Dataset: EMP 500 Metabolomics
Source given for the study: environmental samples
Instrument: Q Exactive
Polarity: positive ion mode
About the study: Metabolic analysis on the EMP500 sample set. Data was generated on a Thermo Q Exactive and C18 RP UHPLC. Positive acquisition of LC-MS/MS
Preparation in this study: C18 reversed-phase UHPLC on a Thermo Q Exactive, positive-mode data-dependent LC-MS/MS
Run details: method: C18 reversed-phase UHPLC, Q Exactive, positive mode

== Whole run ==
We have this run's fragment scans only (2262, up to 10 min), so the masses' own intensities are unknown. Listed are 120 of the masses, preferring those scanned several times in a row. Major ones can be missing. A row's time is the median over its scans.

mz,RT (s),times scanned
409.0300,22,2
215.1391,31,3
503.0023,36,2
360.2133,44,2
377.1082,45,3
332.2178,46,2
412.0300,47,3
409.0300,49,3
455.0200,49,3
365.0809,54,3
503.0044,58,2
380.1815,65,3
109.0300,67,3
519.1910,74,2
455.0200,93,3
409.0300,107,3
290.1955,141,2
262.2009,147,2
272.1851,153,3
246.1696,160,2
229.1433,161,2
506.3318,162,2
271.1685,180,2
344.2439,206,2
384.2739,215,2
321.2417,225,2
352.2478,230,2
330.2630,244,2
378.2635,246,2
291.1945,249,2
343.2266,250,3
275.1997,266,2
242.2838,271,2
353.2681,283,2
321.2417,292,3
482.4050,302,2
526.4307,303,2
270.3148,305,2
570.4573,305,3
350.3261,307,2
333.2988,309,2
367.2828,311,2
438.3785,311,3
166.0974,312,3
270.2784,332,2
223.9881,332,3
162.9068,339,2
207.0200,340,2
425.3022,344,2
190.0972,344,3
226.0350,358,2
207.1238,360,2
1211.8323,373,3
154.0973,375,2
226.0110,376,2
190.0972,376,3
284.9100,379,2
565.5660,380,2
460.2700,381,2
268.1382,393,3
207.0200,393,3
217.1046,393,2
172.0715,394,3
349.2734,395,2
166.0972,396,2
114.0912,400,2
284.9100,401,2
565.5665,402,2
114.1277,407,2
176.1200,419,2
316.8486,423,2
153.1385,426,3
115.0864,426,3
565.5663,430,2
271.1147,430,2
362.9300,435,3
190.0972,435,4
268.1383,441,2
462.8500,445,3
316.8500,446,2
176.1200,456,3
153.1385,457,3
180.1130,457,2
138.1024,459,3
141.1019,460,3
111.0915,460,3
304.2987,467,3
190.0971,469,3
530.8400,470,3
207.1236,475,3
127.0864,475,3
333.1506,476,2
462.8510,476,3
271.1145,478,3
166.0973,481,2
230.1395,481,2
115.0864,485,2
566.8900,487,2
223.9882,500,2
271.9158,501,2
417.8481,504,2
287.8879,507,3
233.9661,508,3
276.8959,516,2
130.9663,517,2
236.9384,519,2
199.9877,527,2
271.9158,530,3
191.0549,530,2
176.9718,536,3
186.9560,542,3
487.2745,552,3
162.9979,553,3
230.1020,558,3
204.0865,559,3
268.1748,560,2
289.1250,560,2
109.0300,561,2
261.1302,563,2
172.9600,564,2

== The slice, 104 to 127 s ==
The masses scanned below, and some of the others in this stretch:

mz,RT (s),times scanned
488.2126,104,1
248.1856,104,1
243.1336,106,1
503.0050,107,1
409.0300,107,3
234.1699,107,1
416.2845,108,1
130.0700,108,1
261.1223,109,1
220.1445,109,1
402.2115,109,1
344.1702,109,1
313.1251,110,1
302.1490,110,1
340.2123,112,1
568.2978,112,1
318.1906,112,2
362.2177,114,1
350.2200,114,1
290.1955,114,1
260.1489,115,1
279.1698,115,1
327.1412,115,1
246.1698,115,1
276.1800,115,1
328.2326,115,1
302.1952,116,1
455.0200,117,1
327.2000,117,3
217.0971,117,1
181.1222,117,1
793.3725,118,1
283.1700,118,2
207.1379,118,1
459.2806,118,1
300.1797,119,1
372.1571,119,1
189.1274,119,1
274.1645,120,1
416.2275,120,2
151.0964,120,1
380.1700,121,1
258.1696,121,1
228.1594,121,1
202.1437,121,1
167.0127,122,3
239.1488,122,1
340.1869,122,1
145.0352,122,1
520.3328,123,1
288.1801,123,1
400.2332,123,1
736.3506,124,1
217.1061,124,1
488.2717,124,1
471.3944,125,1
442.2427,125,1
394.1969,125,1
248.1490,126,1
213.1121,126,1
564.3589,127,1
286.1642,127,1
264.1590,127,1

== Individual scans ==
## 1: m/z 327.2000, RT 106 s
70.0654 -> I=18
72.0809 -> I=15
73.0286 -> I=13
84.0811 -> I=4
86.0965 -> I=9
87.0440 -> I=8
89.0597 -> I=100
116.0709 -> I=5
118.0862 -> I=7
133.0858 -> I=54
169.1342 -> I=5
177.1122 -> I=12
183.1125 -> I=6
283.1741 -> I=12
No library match. Formula: undetermined. Low-mass fragments fit 169.1342 C9H17N2O+, 133.0858 C6H13O3+, 118.0862 C5H12NO2+, 89.0597 C4H9O2+, 87.0440 C4H7O2+, 86.0965 C5H12N+, 73.0286 C3H5O2+, 72.0809 C4H10N+, 70.0654 C4H8N+.

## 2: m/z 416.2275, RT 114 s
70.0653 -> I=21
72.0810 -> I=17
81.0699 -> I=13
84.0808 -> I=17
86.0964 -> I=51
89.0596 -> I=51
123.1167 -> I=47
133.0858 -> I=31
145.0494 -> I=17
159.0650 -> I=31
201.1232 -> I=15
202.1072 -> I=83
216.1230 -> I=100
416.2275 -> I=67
C20H34NO8+; most likely C20H33NO8 as [M+H]+. No structure assigned. A better scan would help confirm this.
Fragment ions: 416.2275 = C20H34NO8+ (precursor) | 216.1230 = C10H18NO4+ | 202.1072 = C9H16NO4+ | 159.0650 = C7H11O4+ | 145.0494 = C6H9O4+ | 133.0858 = C6H13O3+ | 123.1167 = C9H15+ | 89.0596 = C4H9O2+ | 86.0964 = C5H12N+ | 84.0808 = C5H10N+ | 81.0699 = C6H9+ | 72.0810 = C4H10N+ | 70.0653 = C4H8N+

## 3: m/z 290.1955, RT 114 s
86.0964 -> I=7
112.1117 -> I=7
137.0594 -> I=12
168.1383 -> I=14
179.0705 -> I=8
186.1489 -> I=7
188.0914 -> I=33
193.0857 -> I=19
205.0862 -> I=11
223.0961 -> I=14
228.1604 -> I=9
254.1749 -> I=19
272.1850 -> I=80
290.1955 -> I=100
C14H28NO5+; most likely C14H27NO5 as [M+H]+. No structure assigned.
Fragment ions: 290.1955 = C14H28NO5+ (precursor) | 272.1850 = C14H26NO4+ loss of H2O | 254.1749 = C14H24NO3+ loss of 2 H2O | 188.0914 = C8H14NO4+ | 186.1489 = C10H20NO2+ | 168.1383 = C10H18NO+ | 137.0594 = C8H9O2+ | 112.1117 = C7H14N+ | 86.0964 = C5H12N+

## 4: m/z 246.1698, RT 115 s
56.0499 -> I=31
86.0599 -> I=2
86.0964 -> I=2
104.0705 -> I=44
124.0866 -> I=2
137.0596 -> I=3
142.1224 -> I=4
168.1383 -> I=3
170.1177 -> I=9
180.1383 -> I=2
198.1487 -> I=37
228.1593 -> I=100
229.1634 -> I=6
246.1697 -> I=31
Tentative composition C12H24NO4+.
Fragment ions: 246.1697 = C12H24NO4+ (precursor) | 228.1593 = C12H22NO3+ loss of H2O | 198.1487 = C11H20NO2+ loss of CH4O2 | 170.1177 = C9H16NO2+ loss of C3H8O2 | 104.0705 = C4H10NO2+ | 56.0499 = C3H6N+

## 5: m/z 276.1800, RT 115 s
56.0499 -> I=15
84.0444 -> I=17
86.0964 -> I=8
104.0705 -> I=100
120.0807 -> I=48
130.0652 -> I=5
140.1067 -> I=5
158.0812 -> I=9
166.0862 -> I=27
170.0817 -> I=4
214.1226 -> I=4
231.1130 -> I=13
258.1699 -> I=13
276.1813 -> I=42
Tentative composition C13H26NO5+. Class: Carboxylic acids and derivatives.
Fragment ions: 276.1813 = C13H26NO5+ (precursor) | 258.1699 = C13H24NO4+ loss of H2O | 158.0812 = C7H12NO3+ | 140.1067 = C8H14NO+ | 130.0652 = C9H8N+ | 120.0807 = C8H10N+ | 104.0705 = C4H10NO2+ | 86.0964 = C5H12N+ | 84.0444 = C4H6NO+ | 56.0499 = C3H6N+

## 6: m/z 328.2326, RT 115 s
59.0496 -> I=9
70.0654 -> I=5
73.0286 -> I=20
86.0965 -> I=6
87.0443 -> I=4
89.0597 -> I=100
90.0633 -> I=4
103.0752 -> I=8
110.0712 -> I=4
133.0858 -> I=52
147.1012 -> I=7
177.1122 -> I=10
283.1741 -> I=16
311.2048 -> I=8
C14H34NO7+; most likely C14H30O7 as [M+NH4]+. No structure assigned. Class: Organooxygen compounds.
Fragment ions: 283.1741 = C12H27O7+ loss of C2H7N | 177.1122 = C8H17O4+ | 147.1012 = C7H15O3+ | 133.0858 = C6H13O3+ | 103.0752 = C5H11O2+ | 89.0597 = C4H9O2+ | 87.0443 = C4H7O2+ | 73.0286 = C3H5O2+ | 59.0496 = C3H7O+
Ranked candidates for C14H30O7 [M+NH4]+: 0.29 CCOCCOCCOCCOCCOCCOCCO | 0.03 CCC(O)COCCOCCOCCOCCOCCO | 0.68 none of these

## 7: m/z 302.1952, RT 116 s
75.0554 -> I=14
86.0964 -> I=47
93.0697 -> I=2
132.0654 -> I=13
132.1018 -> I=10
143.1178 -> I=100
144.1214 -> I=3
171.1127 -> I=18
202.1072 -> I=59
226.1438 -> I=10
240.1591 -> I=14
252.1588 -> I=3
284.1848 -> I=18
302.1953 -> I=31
C15H28NO5+; most likely C15H27NO5 as [M+H]+. No structure assigned. A better scan would help confirm this.
Fragment ions: 302.1953 = C15H28NO5+ (precursor) | 284.1848 = C15H26NO4+ loss of H2O | 240.1591 = C13H22NO3+ loss of C2H6O2 | 226.1438 = C12H20NO3+ loss of C3H8O2 | 202.1072 = C9H16NO4+ | 132.1018 = C6H14NO2+ | 132.0654 = C5H10NO3+ | 86.0964 = C5H12N+

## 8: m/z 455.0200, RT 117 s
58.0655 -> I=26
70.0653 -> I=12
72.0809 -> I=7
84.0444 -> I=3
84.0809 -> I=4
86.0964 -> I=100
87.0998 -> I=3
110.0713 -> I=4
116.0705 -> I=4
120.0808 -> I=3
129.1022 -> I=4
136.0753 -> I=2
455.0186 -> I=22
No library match. Formula: undetermined. Low-mass fragments fit 86.0964 C5H12N+, 72.0809 C4H10N+, 70.0653 C4H8N+, 58.0655 C3H8N+.

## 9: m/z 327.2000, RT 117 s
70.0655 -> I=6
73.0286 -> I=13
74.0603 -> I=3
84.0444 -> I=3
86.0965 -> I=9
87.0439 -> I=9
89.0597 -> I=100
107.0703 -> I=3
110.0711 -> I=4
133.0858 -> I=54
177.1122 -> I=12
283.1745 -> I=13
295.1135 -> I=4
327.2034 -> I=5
[M+H]+ of C14H30O8, probably heptaethylene glycol, OCCOCCOCCOCCOCCOCCOCCO. Class: Organooxygen compounds.
Fragment ions: 327.2034 = C14H31O8+ (precursor) | 283.1745 = C12H27O7+ loss of C2H4O | 177.1122 = C8H17O4+ | 133.0858 = C6H13O3+ | 89.0597 = C4H9O2+ | 87.0439 = C4H7O2+ | 73.0286 = C3H5O2+
Ranked candidates for C14H30O8 [M+H]+: 0.73 heptaethylene glycol, OCCOCCOCCOCCOCCOCCOCCO | 0.27 none of these

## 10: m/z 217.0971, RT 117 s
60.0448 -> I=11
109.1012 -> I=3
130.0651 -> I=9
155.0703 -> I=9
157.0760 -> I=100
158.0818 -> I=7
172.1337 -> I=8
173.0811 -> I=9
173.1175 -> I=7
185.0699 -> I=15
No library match. Tentative formulas, best first: C12H13N2O2+ 0.22. Neutral losses: C2H4O2 to 157.0760. Low-mass fragments fit 157.0760 C10H9N2+, 130.0651 C9H8N+, 60.0448 C2H6NO+.

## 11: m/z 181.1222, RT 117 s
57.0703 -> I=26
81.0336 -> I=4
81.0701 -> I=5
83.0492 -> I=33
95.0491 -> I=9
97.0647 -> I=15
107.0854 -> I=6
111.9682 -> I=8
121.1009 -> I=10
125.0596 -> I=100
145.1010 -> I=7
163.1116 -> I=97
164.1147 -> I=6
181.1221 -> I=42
Ion formula C11H17O2+; adduct and structure open.
Fragment ions: 181.1221 = C11H17O2+ (precursor) | 163.1116 = C11H15O+ loss of H2O | 145.1010 = C11H13+ loss of 2 H2O | 125.0596 = C7H9O2+ loss of C4H8 | 121.1009 = C9H13+ loss of C2H4O2 | 107.0854 = C8H11+ loss of C3H6O2 | 97.0647 = C6H9O+ loss of C5H8O | 95.0491 = C6H7O+ loss of C5H10O | 83.0492 = C5H7O+ loss of C6H10O | 81.0701 = C6H9+ | 81.0336 = C5H5O+ | 57.0703 = C4H9+

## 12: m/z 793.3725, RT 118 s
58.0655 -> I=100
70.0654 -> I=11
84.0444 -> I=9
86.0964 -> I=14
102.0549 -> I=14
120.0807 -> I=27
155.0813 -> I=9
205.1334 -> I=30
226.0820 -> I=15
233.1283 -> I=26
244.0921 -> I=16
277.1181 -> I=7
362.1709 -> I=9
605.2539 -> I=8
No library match. Formula: undetermined. Low-mass fragments fit 155.0813 C7H11N2O2+, 120.0807 C8H10N+, 102.0549 C4H8NO2+, 86.0964 C5H12N+, 84.0444 C4H6NO+, 70.0654 C4H8N+, 58.0655 C3H8N+.

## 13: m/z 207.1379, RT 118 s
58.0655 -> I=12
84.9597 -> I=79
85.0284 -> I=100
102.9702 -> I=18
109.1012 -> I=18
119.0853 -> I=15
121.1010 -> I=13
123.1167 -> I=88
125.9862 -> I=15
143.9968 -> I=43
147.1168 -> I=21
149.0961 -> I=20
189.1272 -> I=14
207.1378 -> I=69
C13H19O2+; most likely C13H18O2 as [M+H]+. No structure assigned.
Fragment ions: 207.1378 = C13H19O2+ (precursor) | 189.1272 = C13H17O+ loss of H2O | 149.0961 = C10H13O+ loss of C3H6O | 147.1168 = C11H15+ loss of C2H4O2 | 123.1167 = C9H15+ loss of C4H4O2 | 121.1010 = C9H13+ loss of C4H6O2 | 119.0853 = C9H11+ loss of C4H8O2 | 109.1012 = C8H13+ loss of C5H6O2 | 85.0284 = C4H5O2+

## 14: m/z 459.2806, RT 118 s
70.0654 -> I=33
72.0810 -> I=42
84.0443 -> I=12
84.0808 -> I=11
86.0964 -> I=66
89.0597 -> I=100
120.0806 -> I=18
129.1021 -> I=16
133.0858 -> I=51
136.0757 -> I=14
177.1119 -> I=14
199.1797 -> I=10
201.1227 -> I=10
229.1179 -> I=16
Ion formula C21H39N4O7+; adduct and structure open.
Fragment ions: 229.1179 = C10H17N2O4+ | 201.1227 = C9H17N2O3+ | 199.1797 = C11H23N2O+ | 177.1119 = C8H17O4+ | 136.0757 = C8H10NO+ | 133.0858 = C6H13O3+ | 129.1021 = C6H13N2O+ | 120.0806 = C8H10N+ | 89.0597 = C4H9O2+ | 86.0964 = C5H12N+ | 84.0808 = C5H10N+ | 84.0443 = C4H6NO+ | 72.0810 = C4H10N+ | 70.0654 = C4H8N+

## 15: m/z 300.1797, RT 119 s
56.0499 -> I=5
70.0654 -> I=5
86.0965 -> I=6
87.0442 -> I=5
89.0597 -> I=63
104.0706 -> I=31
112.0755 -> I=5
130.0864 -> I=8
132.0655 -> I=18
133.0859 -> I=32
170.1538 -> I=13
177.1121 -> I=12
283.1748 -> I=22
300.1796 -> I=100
Ion formula C15H26NO5+; adduct and structure open.
Fragment ions: 300.1796 = C15H26NO5+ (precursor) | 177.1121 = C8H17O4+ | 170.1538 = C10H20NO+ | 133.0859 = C6H13O3+ | 132.0655 = C5H10NO3+ | 130.0864 = C6H12NO2+ | 112.0755 = C6H10NO+ | 104.0706 = C4H10NO2+ | 89.0597 = C4H9O2+ | 87.0442 = C4H7O2+ | 86.0965 = C5H12N+ | 70.0654 = C4H8N+ | 56.0499 = C3H6N+

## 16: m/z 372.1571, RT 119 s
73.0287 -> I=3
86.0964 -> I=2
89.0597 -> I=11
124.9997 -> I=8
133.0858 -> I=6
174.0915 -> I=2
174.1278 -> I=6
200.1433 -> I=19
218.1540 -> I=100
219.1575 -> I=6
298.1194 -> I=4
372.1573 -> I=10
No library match. Tentative formulas, best first: C17H27NO6P+ 0.30. Low-mass fragments fit 174.1278 C12H16N+, 133.0858 C6H13O3+, 89.0597 C4H9O2+.

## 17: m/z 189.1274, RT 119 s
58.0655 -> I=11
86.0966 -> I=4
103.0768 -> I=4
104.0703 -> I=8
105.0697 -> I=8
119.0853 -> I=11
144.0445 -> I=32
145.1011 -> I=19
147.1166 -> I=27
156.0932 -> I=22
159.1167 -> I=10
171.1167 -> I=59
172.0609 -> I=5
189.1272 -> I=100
Appears at about the same time as scan 13, and the two masses fit one molecule, C13H18O2, as [M+H]+ there and [M+H-H2O]+ here. The ion is then C13H17O+.
Fragment ions: 189.1272 = C13H17O+ (precursor) | 171.1167 = C13H15+ loss of H2O | 159.1167 = C12H15+ loss of CH2O | 156.0932 = C12H12+• | 147.1166 = C11H15+ loss of C2H2O | 145.1011 = C11H13+ loss of C2H4O | 119.0853 = C9H11+ loss of C4H6O | 105.0697 = C8H9+ loss of C5H8O

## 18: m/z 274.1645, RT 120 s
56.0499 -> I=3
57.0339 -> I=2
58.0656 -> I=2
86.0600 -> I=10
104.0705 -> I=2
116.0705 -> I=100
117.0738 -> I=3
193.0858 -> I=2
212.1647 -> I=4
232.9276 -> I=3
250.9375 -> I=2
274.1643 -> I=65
C13H24NO5+; most likely C13H23NO5 as [M+H]+. No structure assigned. A better scan would help confirm this.
Fragment ions: 274.1643 = C13H24NO5+ (precursor) | 116.0705 = C5H10NO2+ | 86.0600 = C4H8NO+

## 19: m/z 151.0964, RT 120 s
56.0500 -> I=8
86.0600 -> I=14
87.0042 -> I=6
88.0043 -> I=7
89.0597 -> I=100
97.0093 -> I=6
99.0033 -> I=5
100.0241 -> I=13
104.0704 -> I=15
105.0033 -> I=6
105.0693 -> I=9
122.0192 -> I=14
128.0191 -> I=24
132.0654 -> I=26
C6H15O4+; most likely C6H14O4 as [M+H]+. No structure assigned. Much of the strong signal is not assigned to this ion.

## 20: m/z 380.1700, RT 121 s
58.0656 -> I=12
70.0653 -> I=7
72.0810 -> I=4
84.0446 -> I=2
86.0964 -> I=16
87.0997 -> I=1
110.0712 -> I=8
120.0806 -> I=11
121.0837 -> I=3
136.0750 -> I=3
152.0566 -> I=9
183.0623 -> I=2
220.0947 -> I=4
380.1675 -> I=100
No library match. Formula: undetermined. Low-mass fragments fit 120.0806 C8H10N+, 110.0712 C5H8N3+, 86.0964 C5H12N+, 84.0446 C4H6NO+, 72.0810 C4H10N+, 70.0653 C4H8N+, 58.0656 C3H8N+.

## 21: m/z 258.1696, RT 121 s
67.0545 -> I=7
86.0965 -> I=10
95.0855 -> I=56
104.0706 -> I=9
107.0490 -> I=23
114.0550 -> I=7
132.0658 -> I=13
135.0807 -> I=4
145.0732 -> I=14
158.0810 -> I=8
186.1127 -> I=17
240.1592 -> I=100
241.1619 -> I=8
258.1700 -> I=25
Tentative composition C13H24NO4+.
Fragment ions: 258.1700 = C13H24NO4+ (precursor) | 240.1592 = C13H22NO3+ loss of H2O | 186.1127 = C9H16NO3+ loss of C4H8O | 158.0810 = C7H12NO3+ | 135.0807 = C9H11O+ | 132.0658 = C5H10NO3+ | 114.0550 = C5H8NO2+ | 107.0490 = C7H7O+ | 104.0706 = C4H10NO2+ | 95.0855 = C7H11+ | 86.0965 = C5H12N+ | 67.0545 = C5H7+

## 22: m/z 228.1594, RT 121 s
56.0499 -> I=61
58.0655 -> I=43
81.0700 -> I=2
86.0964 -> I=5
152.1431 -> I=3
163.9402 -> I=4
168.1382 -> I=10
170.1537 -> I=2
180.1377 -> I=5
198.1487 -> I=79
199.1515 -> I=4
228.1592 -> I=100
Tentative composition C12H22NO3+. A better scan would help confirm this.
Fragment ions: 228.1592 = C12H22NO3+ (precursor) | 198.1487 = C11H20NO2+ loss of CH2O | 180.1377 = C11H18NO+ loss of CH4O2 | 168.1382 = C10H18NO+ loss of C2H4O2

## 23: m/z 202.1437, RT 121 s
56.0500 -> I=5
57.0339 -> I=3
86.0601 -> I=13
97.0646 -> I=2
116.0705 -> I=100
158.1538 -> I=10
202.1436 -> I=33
Tentative composition C10H20NO3+. A better scan would help confirm this.
Fragment ions: 202.1436 = C10H20NO3+ (precursor) | 158.1538 = C9H20NO+ loss of CO2 | 116.0705 = C5H10NO2+ loss of C5H10O | 86.0601 = C4H8NO+ | 56.0500 = C3H6N+

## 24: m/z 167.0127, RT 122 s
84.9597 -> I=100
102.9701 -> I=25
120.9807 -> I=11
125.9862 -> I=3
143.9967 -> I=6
Reads as inorganic or metal-containing ion.

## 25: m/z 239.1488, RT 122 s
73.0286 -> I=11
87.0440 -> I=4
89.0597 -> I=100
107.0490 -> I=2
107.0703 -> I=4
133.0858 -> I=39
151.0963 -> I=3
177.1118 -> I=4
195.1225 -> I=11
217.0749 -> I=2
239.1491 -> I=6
[M+H]+ of C10H22O6, probably pentaethylene glycol, OCCOCCOCCOCCOCCO. Class: Organooxygen compounds.
Fragment ions: 239.1491 = C10H23O6+ (precursor) | 195.1225 = C8H19O5+ loss of C2H4O | 133.0858 = C6H13O3+ | 107.0703 = C4H11O3+ | 89.0597 = C4H9O2+ | 73.0286 = C3H5O2+
Ranked candidates for C10H22O6 [M+H]+: 0.88 pentaethylene glycol, OCCOCCOCCOCCOCCO | 0.12 none of these

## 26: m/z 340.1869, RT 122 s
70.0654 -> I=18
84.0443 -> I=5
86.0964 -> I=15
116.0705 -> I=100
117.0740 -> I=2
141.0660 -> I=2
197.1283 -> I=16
Tentatively CCC(C)C(NC(=O)C1CCC(=O)N1)C(=O)N1CCCC1C(=O)O or a related isomer (C16H25N3O5, [M+H]+).
Fragment ions: 197.1283 = C10H17N2O2+ | 116.0705 = C5H10NO2+ | 86.0964 = C5H12N+ | 84.0443 = C4H6NO+ | 70.0654 = C4H8N+

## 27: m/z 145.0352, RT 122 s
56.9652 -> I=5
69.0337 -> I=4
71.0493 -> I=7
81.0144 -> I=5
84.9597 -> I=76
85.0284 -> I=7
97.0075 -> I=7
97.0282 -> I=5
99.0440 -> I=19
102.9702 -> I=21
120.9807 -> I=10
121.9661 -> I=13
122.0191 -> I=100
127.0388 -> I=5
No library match. Formula: undetermined. Low-mass fragments fit 99.0440 C5H7O2+, 85.0284 C4H5O2+, 71.0493 C4H7O+.

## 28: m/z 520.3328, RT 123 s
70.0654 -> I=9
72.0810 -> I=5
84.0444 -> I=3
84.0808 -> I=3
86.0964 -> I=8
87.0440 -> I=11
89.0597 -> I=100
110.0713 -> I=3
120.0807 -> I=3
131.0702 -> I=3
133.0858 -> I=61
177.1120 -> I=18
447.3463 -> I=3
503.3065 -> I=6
Ion formula C22H50NO12+; adduct and structure open. Class: Organooxygen compounds.
Fragment ions: 503.3065 = C22H47O12+ loss of NH3 | 177.1120 = C8H17O4+ | 133.0858 = C6H13O3+ | 89.0597 = C4H9O2+ | 87.0440 = C4H7O2+

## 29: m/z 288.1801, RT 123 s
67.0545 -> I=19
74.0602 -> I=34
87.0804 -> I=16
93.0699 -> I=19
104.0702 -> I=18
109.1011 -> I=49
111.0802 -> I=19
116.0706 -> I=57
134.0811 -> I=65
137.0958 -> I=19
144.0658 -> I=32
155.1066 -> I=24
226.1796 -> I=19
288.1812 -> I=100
C14H26NO5+; most likely C14H25NO5 as [M+H]+. No structure assigned.
Fragment ions: 288.1812 = C14H26NO5+ (precursor) | 226.1796 = C13H24NO2+ loss of CH2O3 | 155.1066 = C9H15O2+ | 144.0658 = C6H10NO3+ | 137.0958 = C9H13O+ | 134.0811 = C5H12NO3+ | 116.0706 = C5H10NO2+ | 111.0802 = C7H11O+ | 109.1011 = C8H13+ | 104.0702 = C4H10NO2+ | 93.0699 = C7H9+ | 87.0804 = C5H11O+ | 74.0602 = C3H8NO+ | 67.0545 = C5H7+

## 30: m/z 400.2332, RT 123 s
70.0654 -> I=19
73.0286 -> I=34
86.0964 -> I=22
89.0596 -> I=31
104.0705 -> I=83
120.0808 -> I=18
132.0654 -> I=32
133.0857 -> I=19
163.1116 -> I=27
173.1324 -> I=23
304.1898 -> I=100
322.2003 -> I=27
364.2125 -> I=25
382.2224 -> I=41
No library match. Tentative formulas, best first: C20H34NO7+ 0.58. Under C20H34NO7+: fragments: 382.2224 C20H32NO6+, 364.2125 C20H30NO5+, 322.2003 C18H28NO4+, 304.1898 C18H26NO3+, 173.1324 C13H17+, 163.1116 C11H15O+, 133.0857 C6H13O3+, 132.0654 C5H10NO3+, 120.0808 C8H10N+, 104.0705 C4H10NO2+, 89.0596 C4H9O2+, 86.0964 C5H12N+, 73.0286 C3H5O2+, 70.0654 C4H8N+. Neutral losses: H2O to 382.2224, 2 H2O to 364.2125.

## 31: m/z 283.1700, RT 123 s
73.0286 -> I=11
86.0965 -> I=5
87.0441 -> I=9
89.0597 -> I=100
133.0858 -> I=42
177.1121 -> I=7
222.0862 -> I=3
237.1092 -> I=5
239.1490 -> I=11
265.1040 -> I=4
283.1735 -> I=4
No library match. Formula: undetermined. Low-mass fragments fit 133.0858 C6H13O3+, 89.0597 C4H9O2+, 87.0441 C4H7O2+, 73.0286 C3H5O2+.

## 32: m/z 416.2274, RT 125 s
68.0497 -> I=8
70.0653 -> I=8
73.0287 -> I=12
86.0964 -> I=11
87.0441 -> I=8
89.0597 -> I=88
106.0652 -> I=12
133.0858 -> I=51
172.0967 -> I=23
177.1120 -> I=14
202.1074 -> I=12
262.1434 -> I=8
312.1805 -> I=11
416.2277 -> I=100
Tentative composition C20H34NO8+. A better scan would help confirm this.
Fragment ions: 416.2277 = C20H34NO8+ (precursor) | 312.1805 = C16H26NO5+ | 202.1074 = C9H16NO4+ | 177.1120 = C8H17O4+ | 172.0967 = C8H14NO3+ | 133.0858 = C6H13O3+ | 106.0652 = C7H8N+ | 89.0597 = C4H9O2+ | 87.0441 = C4H7O2+ | 86.0964 = C5H12N+ | 73.0287 = C3H5O2+ | 70.0653 = C4H8N+ | 68.0497 = C4H6N+

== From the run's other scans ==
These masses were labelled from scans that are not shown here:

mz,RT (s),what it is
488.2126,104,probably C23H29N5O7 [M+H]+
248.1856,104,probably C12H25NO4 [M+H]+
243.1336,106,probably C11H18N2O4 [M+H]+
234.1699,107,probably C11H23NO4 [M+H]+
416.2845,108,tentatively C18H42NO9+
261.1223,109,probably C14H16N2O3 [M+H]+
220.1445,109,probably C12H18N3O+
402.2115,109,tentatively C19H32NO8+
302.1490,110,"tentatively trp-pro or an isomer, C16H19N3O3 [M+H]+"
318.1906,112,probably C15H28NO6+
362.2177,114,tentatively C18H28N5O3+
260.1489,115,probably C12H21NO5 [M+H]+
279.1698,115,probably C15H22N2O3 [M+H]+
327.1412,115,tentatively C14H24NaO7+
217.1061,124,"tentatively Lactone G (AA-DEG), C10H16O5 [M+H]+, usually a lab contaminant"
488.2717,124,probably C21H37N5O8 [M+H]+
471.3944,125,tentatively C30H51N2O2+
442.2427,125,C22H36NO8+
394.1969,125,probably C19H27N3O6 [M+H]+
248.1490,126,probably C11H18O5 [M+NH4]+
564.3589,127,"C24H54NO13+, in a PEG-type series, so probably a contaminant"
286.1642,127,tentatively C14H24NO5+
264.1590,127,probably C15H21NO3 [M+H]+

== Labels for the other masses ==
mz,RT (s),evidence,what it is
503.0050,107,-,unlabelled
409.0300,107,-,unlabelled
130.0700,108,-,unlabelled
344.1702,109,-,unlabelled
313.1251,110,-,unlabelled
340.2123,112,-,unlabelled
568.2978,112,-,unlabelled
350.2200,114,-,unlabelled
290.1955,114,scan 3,probably C14H27NO5 [M+H]+
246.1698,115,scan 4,tentatively C12H24NO4+
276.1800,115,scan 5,tentatively C13H26NO5+
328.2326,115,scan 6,probably C14H30O7 [M+NH4]+
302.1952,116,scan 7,probably C15H27NO5 [M+H]+
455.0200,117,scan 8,unlabelled
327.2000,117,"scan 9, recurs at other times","likely heptaethylene glycol, C14H30O8 [M+H]+, usually a lab contaminant (perhaps background, or a peak's tail)"
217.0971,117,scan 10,unlabelled
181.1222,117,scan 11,C11H17O2+
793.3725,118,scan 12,unlabelled
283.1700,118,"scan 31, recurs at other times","unlabelled (perhaps background, or a peak's tail)"
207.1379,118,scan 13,probably C13H18O2 [M+H]+
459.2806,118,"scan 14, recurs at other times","C21H39N4O7+ (perhaps background, or a peak's tail)"
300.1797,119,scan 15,C15H26NO5+
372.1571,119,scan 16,unlabelled
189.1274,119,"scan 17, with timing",probably [M+H-H2O]+ of the molecule that gives 207.1379 (C13H18O2)
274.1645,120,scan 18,probably C13H23NO5 [M+H]+
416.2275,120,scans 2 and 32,probably C20H33NO8 [M+H]+
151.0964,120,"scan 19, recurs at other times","probably C6H14O4 [M+H]+ (the spectrum may be mixed) (perhaps background, or a peak's tail)"
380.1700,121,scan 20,unlabelled
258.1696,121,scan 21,tentatively C13H24NO4+
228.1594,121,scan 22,tentatively C12H22NO3+
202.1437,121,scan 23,tentatively C10H20NO3+
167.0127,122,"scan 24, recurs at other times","probably an inorganic or metal-containing ion (perhaps background, or a peak's tail)"
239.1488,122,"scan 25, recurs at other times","likely pentaethylene glycol, C10H22O6 [M+H]+, usually a lab contaminant (perhaps background, or a peak's tail)"
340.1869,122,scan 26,"tentatively CCC(C)C(NC(=O)C1CCC(=O)N1)C(=O)N1CCCC1C(=O)O or an isomer, C16H25N3O5 [M+H]+"
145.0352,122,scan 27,unlabelled
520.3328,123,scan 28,"C22H50NO12+, in a PEG-type series, so probably a contaminant"
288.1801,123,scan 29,probably C14H25NO5 [M+H]+
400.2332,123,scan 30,unlabelled
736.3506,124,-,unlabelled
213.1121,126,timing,probably [M+H-H2O]+ of the molecule that gives 248.1490 (C11H18O5)

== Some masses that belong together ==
- At 118 s, 2 masses probably come from one molecule, C13H18O2: 207.1379 [M+H]+ and 189.1274 [M+H-H2O]+.
- At 126 s, 2 masses probably come from one molecule, C11H18O5: 248.1490 [M+NH4]+ and 213.1121 [M+H-H2O]+.